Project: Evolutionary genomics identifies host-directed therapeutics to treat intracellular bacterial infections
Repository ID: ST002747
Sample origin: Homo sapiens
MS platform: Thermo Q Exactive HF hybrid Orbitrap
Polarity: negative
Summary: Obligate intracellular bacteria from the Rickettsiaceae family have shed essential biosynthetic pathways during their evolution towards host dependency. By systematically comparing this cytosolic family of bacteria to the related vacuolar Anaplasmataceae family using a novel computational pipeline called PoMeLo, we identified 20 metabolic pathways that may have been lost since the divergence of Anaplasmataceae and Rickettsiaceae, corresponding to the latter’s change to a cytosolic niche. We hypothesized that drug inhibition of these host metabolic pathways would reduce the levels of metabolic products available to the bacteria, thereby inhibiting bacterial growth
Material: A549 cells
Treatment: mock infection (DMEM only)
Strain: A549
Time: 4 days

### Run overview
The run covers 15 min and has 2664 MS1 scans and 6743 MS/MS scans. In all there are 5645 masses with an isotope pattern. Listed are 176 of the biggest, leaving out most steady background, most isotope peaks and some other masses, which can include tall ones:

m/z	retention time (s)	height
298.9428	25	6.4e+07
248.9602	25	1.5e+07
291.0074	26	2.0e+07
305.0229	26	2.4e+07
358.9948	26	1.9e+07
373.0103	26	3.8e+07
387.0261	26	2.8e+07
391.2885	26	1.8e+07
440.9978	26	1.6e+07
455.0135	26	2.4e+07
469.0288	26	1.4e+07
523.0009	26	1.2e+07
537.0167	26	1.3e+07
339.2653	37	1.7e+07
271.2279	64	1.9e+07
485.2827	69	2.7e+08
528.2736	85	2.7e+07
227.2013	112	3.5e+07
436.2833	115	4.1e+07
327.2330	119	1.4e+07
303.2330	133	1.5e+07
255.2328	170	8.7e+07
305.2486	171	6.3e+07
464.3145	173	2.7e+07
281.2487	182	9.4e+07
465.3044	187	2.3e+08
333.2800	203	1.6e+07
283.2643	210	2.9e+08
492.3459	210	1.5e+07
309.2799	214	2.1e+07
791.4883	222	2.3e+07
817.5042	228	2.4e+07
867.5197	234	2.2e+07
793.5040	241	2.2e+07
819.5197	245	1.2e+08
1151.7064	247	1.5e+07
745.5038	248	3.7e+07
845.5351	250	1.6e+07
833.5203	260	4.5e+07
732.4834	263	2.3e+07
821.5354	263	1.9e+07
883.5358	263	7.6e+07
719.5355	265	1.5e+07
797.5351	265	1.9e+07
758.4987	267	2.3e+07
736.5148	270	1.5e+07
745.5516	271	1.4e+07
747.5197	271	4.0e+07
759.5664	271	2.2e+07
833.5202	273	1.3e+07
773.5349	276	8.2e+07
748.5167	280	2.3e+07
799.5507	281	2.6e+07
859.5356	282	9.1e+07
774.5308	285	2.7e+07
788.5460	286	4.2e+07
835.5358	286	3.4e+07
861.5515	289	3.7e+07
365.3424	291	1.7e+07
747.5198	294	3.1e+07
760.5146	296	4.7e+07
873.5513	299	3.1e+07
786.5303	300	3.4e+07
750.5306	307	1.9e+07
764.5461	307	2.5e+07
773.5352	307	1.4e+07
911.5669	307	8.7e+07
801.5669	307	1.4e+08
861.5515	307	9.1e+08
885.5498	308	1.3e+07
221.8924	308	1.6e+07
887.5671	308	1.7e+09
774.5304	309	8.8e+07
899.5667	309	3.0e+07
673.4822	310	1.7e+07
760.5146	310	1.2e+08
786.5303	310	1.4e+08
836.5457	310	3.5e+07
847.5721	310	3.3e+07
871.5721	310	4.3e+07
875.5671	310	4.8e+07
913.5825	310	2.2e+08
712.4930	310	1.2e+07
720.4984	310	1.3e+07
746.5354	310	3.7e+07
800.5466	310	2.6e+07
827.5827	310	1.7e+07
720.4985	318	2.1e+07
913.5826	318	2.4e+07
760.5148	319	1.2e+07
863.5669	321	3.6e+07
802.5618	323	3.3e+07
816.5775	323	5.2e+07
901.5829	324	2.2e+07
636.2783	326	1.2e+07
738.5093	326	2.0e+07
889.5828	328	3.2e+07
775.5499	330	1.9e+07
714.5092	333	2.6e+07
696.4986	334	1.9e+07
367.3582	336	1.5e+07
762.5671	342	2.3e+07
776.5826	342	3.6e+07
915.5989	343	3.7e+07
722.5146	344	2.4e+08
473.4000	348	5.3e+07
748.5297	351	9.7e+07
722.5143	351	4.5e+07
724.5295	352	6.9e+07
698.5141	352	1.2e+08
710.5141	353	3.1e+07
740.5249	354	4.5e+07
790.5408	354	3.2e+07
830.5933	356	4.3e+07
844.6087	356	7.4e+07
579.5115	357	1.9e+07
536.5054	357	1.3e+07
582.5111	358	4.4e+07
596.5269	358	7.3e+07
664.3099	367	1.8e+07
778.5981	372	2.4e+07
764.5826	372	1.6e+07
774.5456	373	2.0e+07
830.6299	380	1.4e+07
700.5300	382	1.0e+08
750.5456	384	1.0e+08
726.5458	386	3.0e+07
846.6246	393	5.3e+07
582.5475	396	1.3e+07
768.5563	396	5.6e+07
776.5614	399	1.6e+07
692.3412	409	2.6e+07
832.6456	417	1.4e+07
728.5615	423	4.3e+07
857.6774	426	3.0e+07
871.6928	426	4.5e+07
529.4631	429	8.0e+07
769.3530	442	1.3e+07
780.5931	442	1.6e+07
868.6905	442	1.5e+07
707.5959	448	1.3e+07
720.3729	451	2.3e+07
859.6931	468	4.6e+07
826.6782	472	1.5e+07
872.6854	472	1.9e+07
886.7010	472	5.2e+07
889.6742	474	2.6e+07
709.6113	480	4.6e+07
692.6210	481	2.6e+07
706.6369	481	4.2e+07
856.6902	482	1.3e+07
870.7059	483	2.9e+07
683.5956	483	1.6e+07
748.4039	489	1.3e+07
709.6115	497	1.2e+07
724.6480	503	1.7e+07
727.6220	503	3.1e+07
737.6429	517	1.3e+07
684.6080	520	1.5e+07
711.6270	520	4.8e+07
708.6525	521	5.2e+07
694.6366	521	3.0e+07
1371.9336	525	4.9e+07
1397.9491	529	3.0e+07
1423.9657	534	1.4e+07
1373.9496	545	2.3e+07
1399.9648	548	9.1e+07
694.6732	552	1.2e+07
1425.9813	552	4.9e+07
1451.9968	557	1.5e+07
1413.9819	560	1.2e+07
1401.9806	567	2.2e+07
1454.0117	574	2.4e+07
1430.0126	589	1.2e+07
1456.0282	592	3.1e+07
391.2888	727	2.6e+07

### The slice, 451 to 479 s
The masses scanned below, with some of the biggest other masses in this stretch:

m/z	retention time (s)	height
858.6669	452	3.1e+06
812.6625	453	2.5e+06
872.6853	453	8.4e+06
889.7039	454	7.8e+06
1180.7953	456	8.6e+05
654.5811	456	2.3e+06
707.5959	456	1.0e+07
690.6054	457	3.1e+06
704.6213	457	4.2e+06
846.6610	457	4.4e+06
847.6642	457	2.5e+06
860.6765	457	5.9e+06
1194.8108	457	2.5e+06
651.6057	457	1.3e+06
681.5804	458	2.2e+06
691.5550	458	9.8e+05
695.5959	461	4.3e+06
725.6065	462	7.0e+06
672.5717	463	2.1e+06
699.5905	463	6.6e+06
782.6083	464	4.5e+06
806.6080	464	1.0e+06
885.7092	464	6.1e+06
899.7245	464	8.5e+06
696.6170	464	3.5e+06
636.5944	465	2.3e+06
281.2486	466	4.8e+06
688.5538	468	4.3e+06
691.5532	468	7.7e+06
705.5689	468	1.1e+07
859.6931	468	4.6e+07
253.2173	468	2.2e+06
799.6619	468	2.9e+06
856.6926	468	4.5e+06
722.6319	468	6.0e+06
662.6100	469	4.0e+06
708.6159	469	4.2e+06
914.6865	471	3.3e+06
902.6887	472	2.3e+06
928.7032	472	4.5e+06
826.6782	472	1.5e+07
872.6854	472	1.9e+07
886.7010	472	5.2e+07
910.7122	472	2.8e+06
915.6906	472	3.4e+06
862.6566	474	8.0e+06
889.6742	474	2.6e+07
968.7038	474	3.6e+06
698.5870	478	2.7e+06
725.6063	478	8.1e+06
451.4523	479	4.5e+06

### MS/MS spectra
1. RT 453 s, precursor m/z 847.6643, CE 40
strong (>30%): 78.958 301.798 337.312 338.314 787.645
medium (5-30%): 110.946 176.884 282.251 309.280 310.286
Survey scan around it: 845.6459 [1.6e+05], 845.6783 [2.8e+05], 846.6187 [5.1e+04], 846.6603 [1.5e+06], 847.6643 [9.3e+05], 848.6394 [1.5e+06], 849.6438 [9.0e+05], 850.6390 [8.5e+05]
Ion formula probably C47H93NO9P-. The selected precursor is its M+1 isotope peak.

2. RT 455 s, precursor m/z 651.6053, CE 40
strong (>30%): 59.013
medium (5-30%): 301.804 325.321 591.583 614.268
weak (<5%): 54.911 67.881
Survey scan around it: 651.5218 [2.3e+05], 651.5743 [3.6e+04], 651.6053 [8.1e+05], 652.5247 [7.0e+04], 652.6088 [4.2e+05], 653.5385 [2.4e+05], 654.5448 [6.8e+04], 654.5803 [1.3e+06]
Composition C40H79N2O4-; not identified further. This scan alone may not settle the call.

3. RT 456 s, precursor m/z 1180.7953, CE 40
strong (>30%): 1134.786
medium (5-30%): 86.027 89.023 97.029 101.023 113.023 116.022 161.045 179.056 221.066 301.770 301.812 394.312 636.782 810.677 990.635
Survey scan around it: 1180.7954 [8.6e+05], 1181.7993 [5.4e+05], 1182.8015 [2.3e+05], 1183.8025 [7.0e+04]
Composition C61H114NO20-; not identified further. Class: Sphingolipids. This scan alone may not settle the call.
Peak formulas, by exact mass:
  1134.786 = C60H112NO18-
  990.635 = C51H92NO17-
  394.312 = C27H40NO-
  221.066 = C8H13O7-
  179.056 = C6H11O6-
  161.045 = C6H9O5-
  101.023 = C4H5O3-
  97.029 = C5H5O2-
  89.023 = C3H5O3-

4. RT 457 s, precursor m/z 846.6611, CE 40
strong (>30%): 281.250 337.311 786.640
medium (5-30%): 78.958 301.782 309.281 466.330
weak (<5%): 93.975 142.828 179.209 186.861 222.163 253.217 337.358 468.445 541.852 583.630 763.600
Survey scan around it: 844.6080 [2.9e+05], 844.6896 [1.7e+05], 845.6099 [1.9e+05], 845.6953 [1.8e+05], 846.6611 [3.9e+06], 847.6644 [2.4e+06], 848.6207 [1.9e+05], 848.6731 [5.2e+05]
A weak lead: PC O-38:1, C46H92NO7P, [M+HCOO]-.

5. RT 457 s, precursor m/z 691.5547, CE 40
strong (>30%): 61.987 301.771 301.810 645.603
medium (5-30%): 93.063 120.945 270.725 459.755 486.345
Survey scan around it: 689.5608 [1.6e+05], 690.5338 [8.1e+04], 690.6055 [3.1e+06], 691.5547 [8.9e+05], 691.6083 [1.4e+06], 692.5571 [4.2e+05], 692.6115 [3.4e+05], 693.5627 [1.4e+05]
Reads as inorganic or metal-containing ion. The spectrum may be mixed.

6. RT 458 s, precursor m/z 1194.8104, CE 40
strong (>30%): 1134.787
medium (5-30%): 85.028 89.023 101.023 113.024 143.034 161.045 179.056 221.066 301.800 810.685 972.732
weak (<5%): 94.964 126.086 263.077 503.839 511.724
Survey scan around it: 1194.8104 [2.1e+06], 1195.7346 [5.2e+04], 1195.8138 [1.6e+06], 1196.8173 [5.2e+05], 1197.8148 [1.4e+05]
C62H116NO20-; most likely C60H113NO18 as [M+CH3COO]-. No structure assigned. Class: Sphingolipids.
Chance of each structure for C60H113NO18 [M+CH3COO]-:
  CCCCCCCCCCCCCC=CC(O)C(COC1OC(CO)C(OC2OC(CO)C(OC3OC(CO)C(O)C(O)C3O)C(O)C2O)C(O)C1O)NC(=O)CCCCCCCCCCCCCCCCCCCCCCC, p=15%
  CCCCCCCCCCCCCC=CC(O)C(COC1OC(CO)C(O)C(OC2OC(CO)C(O)C(O)C2O)C1OC1OC(CO)C(O)C(O)C1O)NC(=O)CCCCCCCCCCCCCCCCCCCCCCC, p=9%
  CCCCCCCCCCCCCC=CC(O)C(COC1OC(COC2OC(CO)C(OC3OC(CO)C(O)C(O)C3O)C(O)C2O)C(O)C(O)C1O)NC(=O)CCCCCCCCCCCCCCCCCCCCCCC, p=8%
  iGb3Cer d18:1/24:0, CCCCCCCCCCCCCC=CC(O)C(COC1OC(CO)C(OC2OC(CO)C(O)C(OC3OC(CO)C(O)C(O)C3O)C2O)C(O)C1O)NC(=O)CCCCCCCCCCCCCCCCCCCCCCC, p=6%
  not listed, p=62%
Peak formulas, by exact mass:
  1134.787 = C60H112NO18-
  972.732 = C54H102NO13-
  221.066 = C8H13O7-
  179.056 = C6H11O6-
  161.045 = C6H9O5-
  143.034 = C6H7O4-
  113.024 = C5H5O3-
  101.023 = C4H5O3-
  89.023 = C3H5O3-

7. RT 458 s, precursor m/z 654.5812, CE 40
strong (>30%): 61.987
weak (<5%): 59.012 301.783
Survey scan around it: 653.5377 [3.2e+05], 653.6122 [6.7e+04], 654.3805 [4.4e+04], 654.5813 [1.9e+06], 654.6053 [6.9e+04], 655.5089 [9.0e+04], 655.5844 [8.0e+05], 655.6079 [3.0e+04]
Reads as inorganic or metal-containing ion. This scan alone may not settle the call.

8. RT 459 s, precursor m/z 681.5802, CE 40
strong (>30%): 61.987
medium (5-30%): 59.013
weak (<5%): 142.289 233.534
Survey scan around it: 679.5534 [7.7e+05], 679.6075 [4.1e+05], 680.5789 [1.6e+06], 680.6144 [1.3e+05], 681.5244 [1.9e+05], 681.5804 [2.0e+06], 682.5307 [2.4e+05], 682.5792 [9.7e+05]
Reads as inorganic or metal-containing ion. This scan alone may not settle the call.

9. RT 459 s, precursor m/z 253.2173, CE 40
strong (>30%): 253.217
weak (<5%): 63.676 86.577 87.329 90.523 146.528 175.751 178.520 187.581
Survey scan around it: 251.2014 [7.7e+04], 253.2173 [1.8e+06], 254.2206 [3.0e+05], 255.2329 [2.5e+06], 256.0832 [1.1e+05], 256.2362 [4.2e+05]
Ion formula probably C16H29O2-. This scan alone may not settle the call.

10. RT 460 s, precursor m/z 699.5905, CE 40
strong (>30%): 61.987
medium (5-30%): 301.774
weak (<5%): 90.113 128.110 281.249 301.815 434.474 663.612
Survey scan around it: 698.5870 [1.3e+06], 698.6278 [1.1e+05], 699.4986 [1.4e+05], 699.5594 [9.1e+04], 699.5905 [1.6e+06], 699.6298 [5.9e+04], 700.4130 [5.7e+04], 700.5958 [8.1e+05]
Reads as inorganic or metal-containing ion.

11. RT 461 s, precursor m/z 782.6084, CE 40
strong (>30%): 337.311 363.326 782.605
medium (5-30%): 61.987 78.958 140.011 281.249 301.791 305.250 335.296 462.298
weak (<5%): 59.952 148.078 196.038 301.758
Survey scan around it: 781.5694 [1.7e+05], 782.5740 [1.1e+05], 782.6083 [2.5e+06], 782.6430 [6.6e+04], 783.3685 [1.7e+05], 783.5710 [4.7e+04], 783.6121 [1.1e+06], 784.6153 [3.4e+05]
Composition C45H85NO7P-; not identified further. Class: Glycerophospholipids.
Peak formulas, by exact mass:
  782.605 = C45H85NO7P- precursor
  462.298 = C23H45NO6P-
  363.326 = C24H43O2-
  337.311 = C22H41O2-
  140.011 = C2H7NO4P-

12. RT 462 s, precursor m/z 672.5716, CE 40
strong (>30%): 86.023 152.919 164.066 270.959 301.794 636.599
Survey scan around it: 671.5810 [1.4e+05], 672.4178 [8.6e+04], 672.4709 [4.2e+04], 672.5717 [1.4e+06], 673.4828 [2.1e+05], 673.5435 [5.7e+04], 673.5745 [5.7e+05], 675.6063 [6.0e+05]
Reads as inorganic or metal-containing ion.

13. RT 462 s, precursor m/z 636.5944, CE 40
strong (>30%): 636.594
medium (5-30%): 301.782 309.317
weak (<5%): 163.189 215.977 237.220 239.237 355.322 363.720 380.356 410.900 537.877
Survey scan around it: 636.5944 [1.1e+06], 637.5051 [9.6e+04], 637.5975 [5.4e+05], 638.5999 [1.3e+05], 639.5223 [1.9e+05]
Ion formula probably C40H78NO4-.

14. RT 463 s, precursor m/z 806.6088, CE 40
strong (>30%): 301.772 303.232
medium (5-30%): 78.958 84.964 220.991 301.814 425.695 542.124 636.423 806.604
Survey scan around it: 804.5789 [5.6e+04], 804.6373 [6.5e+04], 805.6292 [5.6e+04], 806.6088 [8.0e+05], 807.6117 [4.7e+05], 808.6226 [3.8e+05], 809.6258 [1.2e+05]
C47H85NO7P-; most likely C47H86NO7P as [M-H]-. No structure assigned.

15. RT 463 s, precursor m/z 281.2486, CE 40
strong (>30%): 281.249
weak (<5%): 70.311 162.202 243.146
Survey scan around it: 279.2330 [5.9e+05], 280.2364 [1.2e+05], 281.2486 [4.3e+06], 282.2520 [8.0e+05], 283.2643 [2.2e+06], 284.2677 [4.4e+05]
Ion formula probably C18H33O2-. This scan alone may not settle the call.

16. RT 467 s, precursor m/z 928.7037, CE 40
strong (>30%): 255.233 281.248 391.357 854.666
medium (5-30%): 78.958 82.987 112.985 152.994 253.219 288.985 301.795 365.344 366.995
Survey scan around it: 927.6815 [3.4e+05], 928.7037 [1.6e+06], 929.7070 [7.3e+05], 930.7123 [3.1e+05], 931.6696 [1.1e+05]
[M+CH3COO]- of PC 16:0_26:2, C50H96NO8P (rule-based lipid annotation). Double-bond positions are not determined.
Peak formulas, by exact mass:
  391.357 = C26H47O2-
  281.248 = C18H33O2-
  255.233 = C16H31O2-
  78.958 = O3P-

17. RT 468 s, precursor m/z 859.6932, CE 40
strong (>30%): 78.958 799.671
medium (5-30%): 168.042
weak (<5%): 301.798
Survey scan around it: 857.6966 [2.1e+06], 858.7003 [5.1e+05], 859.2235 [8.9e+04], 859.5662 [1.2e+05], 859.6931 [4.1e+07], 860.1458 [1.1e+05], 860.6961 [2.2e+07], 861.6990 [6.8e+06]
Composition C48H96N2O8P-; not identified further.

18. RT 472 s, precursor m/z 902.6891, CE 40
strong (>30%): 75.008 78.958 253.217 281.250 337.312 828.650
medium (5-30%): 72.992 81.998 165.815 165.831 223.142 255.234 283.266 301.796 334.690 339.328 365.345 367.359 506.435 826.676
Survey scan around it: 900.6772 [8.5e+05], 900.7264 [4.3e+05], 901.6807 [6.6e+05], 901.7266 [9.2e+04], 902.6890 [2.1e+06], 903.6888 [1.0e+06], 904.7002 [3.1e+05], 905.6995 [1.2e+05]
Level 3: PC 40:1 | C48H94NO8P | [M+CH3COO]-. Sum composition; the individual chains are not resolved.
Peak formulas, by exact mass:
  506.435 = C28H61NO4P-
  253.217 = C16H29O2-
  72.992 = C2HO3-

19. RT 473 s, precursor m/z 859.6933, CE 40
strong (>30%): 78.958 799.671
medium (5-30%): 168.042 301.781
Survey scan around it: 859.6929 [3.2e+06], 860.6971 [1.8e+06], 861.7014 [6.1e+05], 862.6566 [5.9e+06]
Fragments are those of a sphingomyelin. Mass fits SM 42:1;O2, C47H95N2O6P, as [M+HCOO]-.
Peak formulas, by exact mass:
  799.671 = C46H92N2O6P-
  168.042 = C8H8O4-•

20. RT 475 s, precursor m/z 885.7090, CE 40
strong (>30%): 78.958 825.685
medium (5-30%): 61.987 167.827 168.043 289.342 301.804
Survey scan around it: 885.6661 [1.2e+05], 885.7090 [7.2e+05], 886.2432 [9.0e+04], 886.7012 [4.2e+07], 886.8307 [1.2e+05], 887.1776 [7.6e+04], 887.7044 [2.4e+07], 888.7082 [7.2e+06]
SM 44:2;O2, C49H97N2O6P, [M+HCOO]-; sphingomyelin by its class-specific fragments. Sum composition; the individual chains are not resolved.
Peak formulas, by exact mass:
  825.685 = C48H94N2O6P-
  168.043 = C4H11NO4P-

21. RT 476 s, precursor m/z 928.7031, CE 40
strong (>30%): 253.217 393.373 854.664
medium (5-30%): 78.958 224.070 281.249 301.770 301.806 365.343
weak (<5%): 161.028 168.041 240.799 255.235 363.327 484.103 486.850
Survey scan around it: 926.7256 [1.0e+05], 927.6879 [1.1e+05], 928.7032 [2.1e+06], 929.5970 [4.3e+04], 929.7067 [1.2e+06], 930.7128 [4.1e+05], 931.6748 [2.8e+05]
PC 42:2, C50H96NO8P, [M+CH3COO]-; phosphatidylcholine by its class-specific fragments.
Peak formulas, by exact mass:
  854.664 = C49H93NO8P-
  393.373 = C26H49O2-
  365.343 = C24H45O2-
  363.327 = C24H43O2-
  281.249 = C18H33O2-
  253.217 = C16H29O2-
  78.958 = O3P-

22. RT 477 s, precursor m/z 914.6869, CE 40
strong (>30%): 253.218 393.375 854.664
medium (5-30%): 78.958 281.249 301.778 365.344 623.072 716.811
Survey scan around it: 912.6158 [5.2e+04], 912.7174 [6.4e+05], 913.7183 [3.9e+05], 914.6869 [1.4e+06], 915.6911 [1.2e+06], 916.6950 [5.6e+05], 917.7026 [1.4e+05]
Elutes with scan 16, and the two masses fit one molecule, C50H96NO8P, as [M+CH3COO]- there and [M+HCOO]- here. [M+HCOO]- of PC 16:1_26:1, C50H96NO8P (rule-based lipid annotation). Chain lengths come from the fragments; sn-positions and double-bond positions are open.
Peak formulas, by exact mass:
  854.664 = C49H93NO8P-
  281.249 = C18H33O2-
  253.218 = C16H29O2-
  78.958 = O3P-

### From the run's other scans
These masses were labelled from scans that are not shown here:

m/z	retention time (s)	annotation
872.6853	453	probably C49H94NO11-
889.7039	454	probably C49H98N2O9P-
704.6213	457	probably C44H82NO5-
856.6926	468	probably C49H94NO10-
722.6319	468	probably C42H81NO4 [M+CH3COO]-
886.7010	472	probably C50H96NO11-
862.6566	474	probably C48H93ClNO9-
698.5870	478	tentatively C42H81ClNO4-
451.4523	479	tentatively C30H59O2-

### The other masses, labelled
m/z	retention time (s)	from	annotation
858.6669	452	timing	probably [M+HCOO]- of the molecule that gives 872.6853 (C47H91NO9)
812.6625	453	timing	probably [M-H]- of the molecule that gives 872.6853 (C47H91NO9)
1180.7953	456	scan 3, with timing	probably [M+HCOO]- of the molecule that gives 1194.8108 (C60H113NO18)
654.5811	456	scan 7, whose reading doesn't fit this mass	unknown
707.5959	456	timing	probably [M+NO3]- of the molecule that gives 704.6213 (C42H79NO3)
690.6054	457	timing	probably [M+HCOO]- of the molecule that gives 704.6213 (C42H79NO3)
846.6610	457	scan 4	tentatively PC O-38:1, C46H92NO7P [M+HCOO]-
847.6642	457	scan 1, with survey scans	probably an isotope peak of 846.6610
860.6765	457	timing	probably [M+CH3COO]- of the molecule that gives 846.6610 (tentatively PC O-38:1)
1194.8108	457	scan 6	probably C60H113NO18 [M+CH3COO]-
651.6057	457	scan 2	probably C40H79N2O4-
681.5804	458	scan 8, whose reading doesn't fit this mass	unknown
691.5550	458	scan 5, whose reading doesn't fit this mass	unknown
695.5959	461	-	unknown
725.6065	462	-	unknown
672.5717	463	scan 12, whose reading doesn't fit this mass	unknown
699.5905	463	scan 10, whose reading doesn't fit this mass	unknown
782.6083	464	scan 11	C45H85NO7P-
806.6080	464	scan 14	probably C47H86NO7P [M-H]-
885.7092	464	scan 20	SM 44:2;O2, C49H97N2O6P [M+HCOO]-
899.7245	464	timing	probably [M+CH3COO]- of the molecule that gives 885.7092 (SM 44:2;O2)
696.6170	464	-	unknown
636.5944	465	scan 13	tentatively C40H78NO4-
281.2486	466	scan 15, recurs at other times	tentatively C18H33O2- (perhaps background, or a peak's tail)
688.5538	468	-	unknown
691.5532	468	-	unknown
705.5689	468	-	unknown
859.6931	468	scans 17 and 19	SM 42:1;O2, C47H95N2O6P [M+HCOO]-
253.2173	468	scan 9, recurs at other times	tentatively C16H29O2- (perhaps background, or a peak's tail)
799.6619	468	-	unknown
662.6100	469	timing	probably [M-H]- of the molecule that gives 722.6319 (C42H81NO4)
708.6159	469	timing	probably [M+HCOO]- of the molecule that gives 722.6319 (C42H81NO4)
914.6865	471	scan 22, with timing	probably [M+HCOO]- of the molecule that gives 928.7032 (PC 16:0_26:2)
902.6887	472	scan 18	PC 40:1, C48H94NO8P [M+CH3COO]-
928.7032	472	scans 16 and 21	PC 16:0_26:2, C50H96NO8P [M+CH3COO]-
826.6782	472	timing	probably [M-H]- of the molecule that gives 886.7010 (C48H93NO9)
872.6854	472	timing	probably [M+HCOO]- of the molecule that gives 886.7010 (C48H93NO9)
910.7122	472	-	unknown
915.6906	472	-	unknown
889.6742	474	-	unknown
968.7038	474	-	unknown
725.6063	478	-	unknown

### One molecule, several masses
- At 453 s, 3 masses probably come from one molecule, C47H91NO9: 872.6853 [M+CH3COO]-, 812.6625 [M-H]- and 858.6669 [M+HCOO]-.
- At 457 s, 2 masses probably come from one molecule, tentatively PC O-38:1 (C46H92NO7P): 846.6610 [M+HCOO]- and 860.6765 [M+CH3COO]-.
- At 457 s, 2 masses probably come from one molecule, C60H113NO18: 1194.8108 [M+CH3COO]- and 1180.7953 [M+HCOO]-.
- At 457 s, 3 masses probably come from one molecule, C42H79NO3: 704.6213 [M+CH3COO]-, 690.6054 [M+HCOO]- and 707.5959 [M+NO3]-.
- At 464 s, 2 masses probably come from one molecule, SM 44:2;O2 (C49H97N2O6P): 885.7092 [M+HCOO]- and 899.7245 [M+CH3COO]-.
- At 468 s, 3 masses probably come from one molecule, C42H81NO4: 722.6319 [M+CH3COO]-, 662.6100 [M-H]- and 708.6159 [M+HCOO]-.
- At 472 s, 2 masses probably come from one molecule, PC 16:0_26:2 (C50H96NO8P): 928.7032 [M+CH3COO]- and 914.6865 [M+HCOO]-.
- At 472 s, 3 masses probably come from one molecule, C48H93NO9: 886.7010 [M+CH3COO]-, 826.6782 [M-H]- and 872.6854 [M+HCOO]-.